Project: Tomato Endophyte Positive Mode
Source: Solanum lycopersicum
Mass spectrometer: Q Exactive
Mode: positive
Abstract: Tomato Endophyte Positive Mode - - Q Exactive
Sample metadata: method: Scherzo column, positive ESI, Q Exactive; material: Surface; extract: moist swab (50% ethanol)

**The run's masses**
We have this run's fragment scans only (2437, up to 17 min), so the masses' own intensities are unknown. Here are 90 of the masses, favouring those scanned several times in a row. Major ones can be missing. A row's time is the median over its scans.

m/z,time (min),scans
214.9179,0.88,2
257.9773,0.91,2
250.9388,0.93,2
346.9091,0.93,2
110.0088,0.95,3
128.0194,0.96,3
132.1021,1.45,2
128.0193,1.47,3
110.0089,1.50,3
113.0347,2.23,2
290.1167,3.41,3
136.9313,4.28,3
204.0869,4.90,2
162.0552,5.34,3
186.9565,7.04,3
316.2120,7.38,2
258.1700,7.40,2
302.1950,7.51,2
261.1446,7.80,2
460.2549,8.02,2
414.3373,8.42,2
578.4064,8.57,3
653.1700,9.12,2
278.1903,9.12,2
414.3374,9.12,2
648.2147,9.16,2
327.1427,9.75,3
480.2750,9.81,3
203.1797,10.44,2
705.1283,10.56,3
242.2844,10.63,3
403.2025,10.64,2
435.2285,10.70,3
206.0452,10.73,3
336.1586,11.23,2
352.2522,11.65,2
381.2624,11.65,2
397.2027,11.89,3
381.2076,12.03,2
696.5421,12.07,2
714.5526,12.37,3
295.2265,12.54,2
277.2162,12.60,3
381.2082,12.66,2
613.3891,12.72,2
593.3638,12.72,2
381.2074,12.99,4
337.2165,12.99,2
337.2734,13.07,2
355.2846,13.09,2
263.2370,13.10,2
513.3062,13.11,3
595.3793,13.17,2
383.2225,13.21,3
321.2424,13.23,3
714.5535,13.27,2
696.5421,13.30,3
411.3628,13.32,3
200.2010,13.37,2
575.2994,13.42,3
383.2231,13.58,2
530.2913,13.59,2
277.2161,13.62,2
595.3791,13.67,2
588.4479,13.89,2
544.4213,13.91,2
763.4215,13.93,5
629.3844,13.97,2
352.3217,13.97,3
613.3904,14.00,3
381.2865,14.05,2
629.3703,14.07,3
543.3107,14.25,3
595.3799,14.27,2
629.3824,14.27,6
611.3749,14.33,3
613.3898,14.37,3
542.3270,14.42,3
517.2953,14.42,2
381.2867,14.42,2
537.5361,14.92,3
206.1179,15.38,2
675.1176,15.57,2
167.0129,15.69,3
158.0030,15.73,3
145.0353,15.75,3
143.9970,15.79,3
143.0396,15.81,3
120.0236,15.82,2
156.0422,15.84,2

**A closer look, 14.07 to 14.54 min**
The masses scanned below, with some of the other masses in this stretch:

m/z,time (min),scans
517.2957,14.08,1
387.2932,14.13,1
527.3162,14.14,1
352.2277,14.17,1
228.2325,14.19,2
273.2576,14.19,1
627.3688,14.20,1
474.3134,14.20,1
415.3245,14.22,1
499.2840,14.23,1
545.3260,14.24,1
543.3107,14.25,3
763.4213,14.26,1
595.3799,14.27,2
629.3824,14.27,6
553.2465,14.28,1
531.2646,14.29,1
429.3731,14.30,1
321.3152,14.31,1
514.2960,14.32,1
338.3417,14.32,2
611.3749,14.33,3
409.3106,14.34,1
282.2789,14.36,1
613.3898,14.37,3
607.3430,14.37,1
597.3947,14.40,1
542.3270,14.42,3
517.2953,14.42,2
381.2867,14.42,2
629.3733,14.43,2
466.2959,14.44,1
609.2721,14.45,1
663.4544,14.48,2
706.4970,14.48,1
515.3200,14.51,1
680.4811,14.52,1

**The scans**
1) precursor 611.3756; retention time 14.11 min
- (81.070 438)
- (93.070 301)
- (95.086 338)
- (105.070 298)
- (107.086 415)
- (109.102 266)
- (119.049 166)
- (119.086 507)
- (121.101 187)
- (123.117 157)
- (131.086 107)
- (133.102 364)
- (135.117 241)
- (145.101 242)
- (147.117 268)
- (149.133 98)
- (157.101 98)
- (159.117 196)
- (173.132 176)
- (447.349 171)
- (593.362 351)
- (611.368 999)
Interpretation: Small ions: 173.132 C13H17+, 159.117 C12H15+, 157.101 C12H13+, 149.133 C11H17+, 147.117 C11H15+, 145.101 C11H13+, 135.117 C10H15+, 133.102 C10H13+, 131.086 C10H11+, 123.117 C9H15+, 121.101 C9H13+, 119.086 C9H11+, 109.102 C8H13+, 107.086 C8H11+, 105.070 C8H9+, 95.086 C7H11+, 93.070 C7H9+, 81.070 C6H9+. Formula candidates: C31H56NaO10+, score 0.40; C33H55O10+, score 0.36; C40H51O5+, score 0.21.

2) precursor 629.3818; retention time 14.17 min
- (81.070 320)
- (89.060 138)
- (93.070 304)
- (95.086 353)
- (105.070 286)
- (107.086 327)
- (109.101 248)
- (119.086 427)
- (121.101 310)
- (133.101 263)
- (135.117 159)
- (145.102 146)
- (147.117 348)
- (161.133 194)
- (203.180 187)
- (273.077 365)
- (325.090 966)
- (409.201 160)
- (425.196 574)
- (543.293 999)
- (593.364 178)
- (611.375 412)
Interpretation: Ion formula probably C40H53O6+.
Assigned peaks: 81.070 C6H9+; 93.070 C7H9+; 95.086 C7H11+; 105.070 C8H9+; 107.086 C8H11+; 109.101 C8H13+; 119.086 C9H11+; 121.101 C9H13+; 133.101 C10H13+; 135.117 C10H15+; 145.102 C11H13+; 147.117 C11H15+; 161.133 C12H17+; 203.180 C15H23+; 273.077 C15H13O5+; 409.201 C25H29O5+; 425.196 C25H29O6+; 593.364 C40H49O4+ (loss of 2 H2O); 611.375 C40H51O5+ (loss of H2O)

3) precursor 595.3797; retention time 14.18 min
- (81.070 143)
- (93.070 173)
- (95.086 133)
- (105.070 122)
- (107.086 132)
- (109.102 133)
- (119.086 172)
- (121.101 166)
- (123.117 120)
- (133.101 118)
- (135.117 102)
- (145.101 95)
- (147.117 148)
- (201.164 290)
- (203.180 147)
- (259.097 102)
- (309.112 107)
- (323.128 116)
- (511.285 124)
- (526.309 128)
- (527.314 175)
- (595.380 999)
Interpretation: Small ions: 147.117 C11H15+, 145.101 C11H13+, 135.117 C10H15+, 133.101 C10H13+, 123.117 C9H15+, 121.101 C9H13+, 119.086 C9H11+, 109.102 C8H13+, 107.086 C8H11+, 105.070 C8H9+, 95.086 C7H11+, 93.070 C7H9+, 81.070 C6H9+. Formula candidates: C40H51O4+, score 0.18.

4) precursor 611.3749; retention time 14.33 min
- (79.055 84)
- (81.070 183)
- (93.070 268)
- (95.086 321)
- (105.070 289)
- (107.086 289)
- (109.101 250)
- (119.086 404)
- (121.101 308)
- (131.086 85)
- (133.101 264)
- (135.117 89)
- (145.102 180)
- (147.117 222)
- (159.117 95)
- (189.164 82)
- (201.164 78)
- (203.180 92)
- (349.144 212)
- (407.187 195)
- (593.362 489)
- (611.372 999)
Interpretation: Formula candidates: C40H51O5+, score 0.56; C28H55N2O12+, score 0.41. The first would be C40H50O5 as [M+H]+. Under C40H51O5+: assigned ions: 593.362 C40H49O4+, 407.187 C25H27O5+, 349.144 C22H21O4+, 203.180 C15H23+, 201.164 C15H21+, 189.164 C14H21+, 159.117 C12H15+, 147.117 C11H15+, 145.102 C11H13+, 135.117 C10H15+, 133.101 C10H13+, 131.086 C10H11+, 121.101 C9H13+, 119.086 C9H11+, 109.101 C8H13+, 107.086 C8H11+, 105.070 C8H9+, 95.086 C7H11+, 93.070 C7H9+, 81.070 C6H9+, 79.055 C6H7+.

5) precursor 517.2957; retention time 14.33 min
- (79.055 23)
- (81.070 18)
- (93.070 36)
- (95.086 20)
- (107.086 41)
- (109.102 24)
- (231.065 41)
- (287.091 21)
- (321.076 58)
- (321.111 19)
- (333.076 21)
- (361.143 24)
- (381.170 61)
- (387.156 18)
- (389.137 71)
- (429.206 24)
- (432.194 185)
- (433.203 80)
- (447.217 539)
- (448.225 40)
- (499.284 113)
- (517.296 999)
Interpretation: Losses from the precursor: H2O to 499.284. Formula candidates: C33H41O5+, score 0.86; C25H45N2O7S+, score 0.08. Under C33H41O5+: fragment formulas: 499.284 C33H39O4+, 447.217 C28H31O5+, 433.203 C27H29O5+, 429.206 C28H29O4+, 389.137 C24H21O5+, 381.170 C23H25O5+, 361.143 C23H21O4+, 321.076 C19H13O5+, 231.065 C13H11O4+, 109.102 C8H13+, 107.086 C8H11+, 93.070 C7H9+, 79.055 C6H7+.

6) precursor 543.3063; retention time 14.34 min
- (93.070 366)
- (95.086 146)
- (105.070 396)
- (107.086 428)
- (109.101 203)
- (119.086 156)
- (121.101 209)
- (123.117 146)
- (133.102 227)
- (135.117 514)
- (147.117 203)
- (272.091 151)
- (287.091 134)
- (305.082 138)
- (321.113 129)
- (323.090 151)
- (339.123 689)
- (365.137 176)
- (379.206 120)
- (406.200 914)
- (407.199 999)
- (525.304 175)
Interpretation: Small ions: 147.117 C11H15+, 135.117 C10H15+, 133.102 C10H13+, 123.117 C9H15+, 121.101 C9H13+, 119.086 C9H11+, 109.101 C8H13+, 107.086 C8H11+, 105.070 C8H9+, 95.086 C7H11+, 93.070 C7H9+.

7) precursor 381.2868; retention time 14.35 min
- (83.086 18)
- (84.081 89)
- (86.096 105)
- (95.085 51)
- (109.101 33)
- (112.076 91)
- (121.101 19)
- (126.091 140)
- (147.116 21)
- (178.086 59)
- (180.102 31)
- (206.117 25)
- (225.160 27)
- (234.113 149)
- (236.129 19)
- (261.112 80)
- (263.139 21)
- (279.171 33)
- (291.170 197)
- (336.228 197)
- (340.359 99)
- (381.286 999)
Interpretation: Ion formula probably C20H37N4O3+. This scan alone may not settle the call.
Structure candidates for C20H36N4O3 [M+H]+, most likely first: CCCCN1C(=O)C(CC(=O)NCCCN(C)C)CC(C(=O)N(C)C)=C1C: 0.37; other: 0.63
Assigned peaks: 83.086 C6H11+; 84.081 C5H10N+; 86.096 C5H12N+; 95.085 C7H11+; 109.101 C8H13+; 112.076 C6H10NO+; 121.101 C9H13+; 126.091 C7H12NO+; 147.116 C11H15+; 178.086 C10H12NO2+; 180.102 C10H14NO2+; 225.160 C12H21N2O2+; 236.129 C13H18NO3+; 279.171 C15H23N2O3+; 336.228 C18H30N3O3+ (loss of C2H7N); 381.286 C20H37N4O3+ precursor

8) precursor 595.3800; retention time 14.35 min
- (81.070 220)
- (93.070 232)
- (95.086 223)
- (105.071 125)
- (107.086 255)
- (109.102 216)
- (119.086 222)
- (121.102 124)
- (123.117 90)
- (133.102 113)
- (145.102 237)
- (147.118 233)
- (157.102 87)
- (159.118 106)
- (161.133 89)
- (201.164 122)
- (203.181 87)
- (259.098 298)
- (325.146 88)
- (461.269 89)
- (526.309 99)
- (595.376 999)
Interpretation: Small ions: 161.133 C12H17+, 159.118 C12H15+, 157.102 C12H13+, 147.118 C11H15+, 145.102 C11H13+, 133.102 C10H13+, 123.117 C9H15+, 121.102 C9H13+, 119.086 C9H11+, 109.102 C8H13+, 107.086 C8H11+, 105.071 C8H9+, 95.086 C7H11+, 93.070 C7H9+, 81.070 C6H9+. Formula candidates: C40H51O4+, score 0.15.

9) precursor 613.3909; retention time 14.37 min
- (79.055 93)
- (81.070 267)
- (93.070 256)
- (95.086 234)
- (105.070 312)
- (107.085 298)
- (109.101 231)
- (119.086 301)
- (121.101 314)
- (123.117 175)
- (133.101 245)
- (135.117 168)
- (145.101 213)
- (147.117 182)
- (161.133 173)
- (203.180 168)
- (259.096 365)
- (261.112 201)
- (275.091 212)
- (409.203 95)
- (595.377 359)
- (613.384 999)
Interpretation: Formula candidates: C40H53O5+, score 0.72. The first would be C40H52O5 as [M+H]+. Under C40H53O5+: assigned product ions: 595.377 C40H51O4+, 409.203 C25H29O5+, 275.091 C15H15O5+, 261.112 C15H17O4+, 259.096 C15H15O4+, 203.180 C15H23+, 161.133 C12H17+, 147.117 C11H15+, 145.101 C11H13+, 135.117 C10H15+, 133.101 C10H13+, 123.117 C9H15+, 121.101 C9H13+, 119.086 C9H11+, 109.101 C8H13+, 107.085 C8H11+, 105.070 C8H9+, 95.086 C7H11+, 93.070 C7H9+, 81.070 C6H9+, 79.055 C6H7+.

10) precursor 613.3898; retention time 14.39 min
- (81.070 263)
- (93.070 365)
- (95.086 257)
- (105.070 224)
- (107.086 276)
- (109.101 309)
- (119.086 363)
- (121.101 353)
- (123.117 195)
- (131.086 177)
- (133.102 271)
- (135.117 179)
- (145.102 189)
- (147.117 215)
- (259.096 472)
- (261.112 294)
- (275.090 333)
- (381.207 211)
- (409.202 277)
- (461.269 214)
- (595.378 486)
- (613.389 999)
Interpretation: Ion formula probably C40H53O5+.
Assigned peaks: 81.070 C6H9+; 93.070 C7H9+; 95.086 C7H11+; 105.070 C8H9+; 107.086 C8H11+; 109.101 C8H13+; 119.086 C9H11+; 121.101 C9H13+; 123.117 C9H15+; 131.086 C10H11+; 133.102 C10H13+; 135.117 C10H15+; 145.102 C11H13+; 147.117 C11H15+; 259.096 C15H15O4+; 261.112 C15H17O4+; 381.207 C24H29O4+; 409.202 C25H29O5+; 461.269 C30H37O4+; 595.378 C40H51O4+ (loss of H2O); 613.389 C40H53O5+ precursor

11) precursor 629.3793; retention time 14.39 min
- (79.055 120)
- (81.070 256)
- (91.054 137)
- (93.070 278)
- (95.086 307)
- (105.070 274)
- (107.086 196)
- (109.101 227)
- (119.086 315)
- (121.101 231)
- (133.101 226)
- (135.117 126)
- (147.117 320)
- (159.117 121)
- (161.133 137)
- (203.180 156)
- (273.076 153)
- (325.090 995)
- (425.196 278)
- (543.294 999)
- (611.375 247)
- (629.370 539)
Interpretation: Small ions: 161.133 C12H17+, 159.117 C12H15+, 147.117 C11H15+, 135.117 C10H15+, 133.101 C10H13+, 121.101 C9H13+, 119.086 C9H11+, 109.101 C8H13+, 107.086 C8H11+, 105.070 C8H9+, 95.086 C7H11+, 93.070 C7H9+, 91.054 C7H7+, 81.070 C6H9+, 79.055 C6H7+. Formula candidates: C35H53N2O8+, score 0.10.

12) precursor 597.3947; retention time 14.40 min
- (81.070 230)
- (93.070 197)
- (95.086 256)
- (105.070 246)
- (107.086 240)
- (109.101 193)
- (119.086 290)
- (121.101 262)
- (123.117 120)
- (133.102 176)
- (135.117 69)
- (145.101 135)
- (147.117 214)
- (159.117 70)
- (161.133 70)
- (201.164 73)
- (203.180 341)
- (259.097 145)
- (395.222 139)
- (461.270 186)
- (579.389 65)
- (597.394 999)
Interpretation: Ion formula probably C40H53O4+.
Assigned peaks: 81.070 C6H9+; 93.070 C7H9+; 95.086 C7H11+; 105.070 C8H9+; 107.086 C8H11+; 109.101 C8H13+; 119.086 C9H11+; 121.101 C9H13+; 123.117 C9H15+; 133.102 C10H13+; 135.117 C10H15+; 145.101 C11H13+; 147.117 C11H15+; 159.117 C12H15+; 161.133 C12H17+; 201.164 C15H21+; 203.180 C15H23+; 259.097 C15H15O4+; 395.222 C25H31O4+; 461.270 C30H37O4+; 597.394 C40H53O4+ precursor

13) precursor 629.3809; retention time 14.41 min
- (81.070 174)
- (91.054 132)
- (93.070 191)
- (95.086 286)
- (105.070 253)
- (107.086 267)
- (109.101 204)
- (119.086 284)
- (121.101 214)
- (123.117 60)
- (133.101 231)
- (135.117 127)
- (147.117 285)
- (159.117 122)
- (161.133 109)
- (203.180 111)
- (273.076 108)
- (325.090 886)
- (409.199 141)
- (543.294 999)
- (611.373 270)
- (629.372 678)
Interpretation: Losses from the precursor: H2O to 611.373. Small ions: 161.133 C12H17+, 159.117 C12H15+, 147.117 C11H15+, 135.117 C10H15+, 133.101 C10H13+, 123.117 C9H15+, 121.101 C9H13+, 119.086 C9H11+, 109.101 C8H13+, 107.086 C8H11+, 105.070 C8H9+, 95.086 C7H11+, 93.070 C7H9+, 91.054 C7H7+, 81.070 C6H9+. Formula candidates: C35H53N2O8+, score 0.38.

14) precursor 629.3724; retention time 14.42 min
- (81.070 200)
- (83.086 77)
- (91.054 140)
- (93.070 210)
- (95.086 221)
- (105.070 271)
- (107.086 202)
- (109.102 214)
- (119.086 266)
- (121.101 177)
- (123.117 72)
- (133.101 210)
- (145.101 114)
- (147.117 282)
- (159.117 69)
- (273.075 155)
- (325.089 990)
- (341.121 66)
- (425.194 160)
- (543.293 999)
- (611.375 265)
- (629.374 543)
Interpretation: Small ions: 159.117 C12H15+, 147.117 C11H15+, 145.101 C11H13+, 133.101 C10H13+, 123.117 C9H15+, 121.101 C9H13+, 119.086 C9H11+, 109.102 C8H13+, 107.086 C8H11+, 105.070 C8H9+, 95.086 C7H11+, 93.070 C7H9+, 91.054 C7H7+, 83.086 C6H11+, 81.070 C6H9+.

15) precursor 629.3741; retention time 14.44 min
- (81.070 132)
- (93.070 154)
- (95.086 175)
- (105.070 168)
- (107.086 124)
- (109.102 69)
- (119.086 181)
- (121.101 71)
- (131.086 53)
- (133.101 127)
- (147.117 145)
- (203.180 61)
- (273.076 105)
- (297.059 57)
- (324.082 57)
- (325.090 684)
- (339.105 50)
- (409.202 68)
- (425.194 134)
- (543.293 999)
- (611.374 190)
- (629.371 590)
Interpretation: Ion formula probably C38H55NaO4P+. Another ion of the same compound would help confirm this. Much of the strong signal is not assigned to this ion.

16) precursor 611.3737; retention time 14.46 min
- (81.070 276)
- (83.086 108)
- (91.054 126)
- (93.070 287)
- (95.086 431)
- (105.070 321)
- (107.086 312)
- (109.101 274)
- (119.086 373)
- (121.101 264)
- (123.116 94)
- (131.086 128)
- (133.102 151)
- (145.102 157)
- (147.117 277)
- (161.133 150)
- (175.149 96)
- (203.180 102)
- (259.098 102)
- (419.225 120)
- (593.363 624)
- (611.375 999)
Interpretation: Losses from the precursor: H2O to 593.363. Formula candidates: C40H51O5+, score 0.80. The first would be C40H50O5 as [M+H]+. Under C40H51O5+: assigned product ions: 593.363 C40H49O4+, 259.098 C15H15O4+, 203.180 C15H23+, 175.149 C13H19+, 161.133 C12H17+, 147.117 C11H15+, 145.102 C11H13+, 133.102 C10H13+, 131.086 C10H11+, 123.116 C9H15+, 121.101 C9H13+, 119.086 C9H11+, 109.101 C8H13+, 107.086 C8H11+, 105.070 C8H9+, 95.086 C7H11+, 93.070 C7H9+, 91.054 C7H7+, 83.086 C6H11+, 81.070 C6H9+.

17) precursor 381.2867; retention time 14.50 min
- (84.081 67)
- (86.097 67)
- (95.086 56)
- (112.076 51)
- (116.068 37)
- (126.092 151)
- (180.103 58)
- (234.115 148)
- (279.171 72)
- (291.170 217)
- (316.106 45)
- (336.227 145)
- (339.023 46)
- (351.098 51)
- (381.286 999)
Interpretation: Ion formula probably C20H37N4O3+. This scan alone may not settle the call.

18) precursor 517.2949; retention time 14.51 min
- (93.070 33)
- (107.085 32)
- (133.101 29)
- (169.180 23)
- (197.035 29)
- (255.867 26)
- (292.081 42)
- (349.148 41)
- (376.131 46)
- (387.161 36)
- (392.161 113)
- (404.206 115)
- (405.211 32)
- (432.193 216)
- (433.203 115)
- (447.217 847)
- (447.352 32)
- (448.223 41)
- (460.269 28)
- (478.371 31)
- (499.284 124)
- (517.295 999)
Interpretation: Losses from the precursor: H2O to 499.284. Formula candidates: C33H41O5+, score 0.85. Under C33H41O5+: peaks explained: 499.284 C33H39O4+, 447.217 C28H31O5+, 433.203 C27H29O5+, 387.161 C25H23O4+.

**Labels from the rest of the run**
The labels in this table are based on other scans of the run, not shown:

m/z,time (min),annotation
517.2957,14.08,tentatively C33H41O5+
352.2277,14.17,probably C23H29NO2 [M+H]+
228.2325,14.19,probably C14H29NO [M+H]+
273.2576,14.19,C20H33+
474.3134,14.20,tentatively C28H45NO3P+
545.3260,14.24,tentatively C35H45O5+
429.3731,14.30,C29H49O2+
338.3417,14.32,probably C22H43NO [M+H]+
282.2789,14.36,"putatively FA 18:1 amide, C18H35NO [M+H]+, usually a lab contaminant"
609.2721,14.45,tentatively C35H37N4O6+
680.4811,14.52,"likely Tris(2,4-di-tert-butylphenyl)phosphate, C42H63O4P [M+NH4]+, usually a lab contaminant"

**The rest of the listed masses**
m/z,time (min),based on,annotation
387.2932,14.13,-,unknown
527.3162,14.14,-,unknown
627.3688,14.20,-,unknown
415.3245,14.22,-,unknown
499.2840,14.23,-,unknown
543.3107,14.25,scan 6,unknown
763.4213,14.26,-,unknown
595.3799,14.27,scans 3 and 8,unknown
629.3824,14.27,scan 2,tentatively C40H53O6+
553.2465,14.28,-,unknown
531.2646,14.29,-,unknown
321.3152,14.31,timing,probably [M+H-NH3]+ of the molecule that gives 338.3417 (C22H43NO)
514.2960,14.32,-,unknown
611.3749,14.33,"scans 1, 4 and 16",unknown
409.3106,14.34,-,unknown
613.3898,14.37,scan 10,tentatively C40H53O5+
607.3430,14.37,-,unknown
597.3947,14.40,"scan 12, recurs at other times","tentatively C40H53O4+ (perhaps background, or a peak's tail)"
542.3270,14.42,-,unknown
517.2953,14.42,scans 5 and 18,unknown
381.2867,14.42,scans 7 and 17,tentatively C20H37N4O3+
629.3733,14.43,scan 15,tentatively C38H55NaO4P+ (the spectrum may be mixed)
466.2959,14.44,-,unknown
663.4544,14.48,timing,"probably [M+H]+ of the molecule that gives 680.4811 (likely Tris(2,4-di-tert-butylphenyl)phosphate), usually a lab contaminant"
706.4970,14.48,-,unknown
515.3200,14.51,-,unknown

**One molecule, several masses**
- At 14.32 min, 2 masses probably come from one molecule, C22H43NO: 338.3417 [M+H]+ and 321.3152 [M+H-NH3]+.
- At 14.52 min, 2 masses probably come from one molecule, likely Tris(2,4-di-tert-butylphenyl)phosphate (C42H63O4P), usually a lab contaminant: 680.4811 [M+NH4]+ and 663.4544 [M+H]+.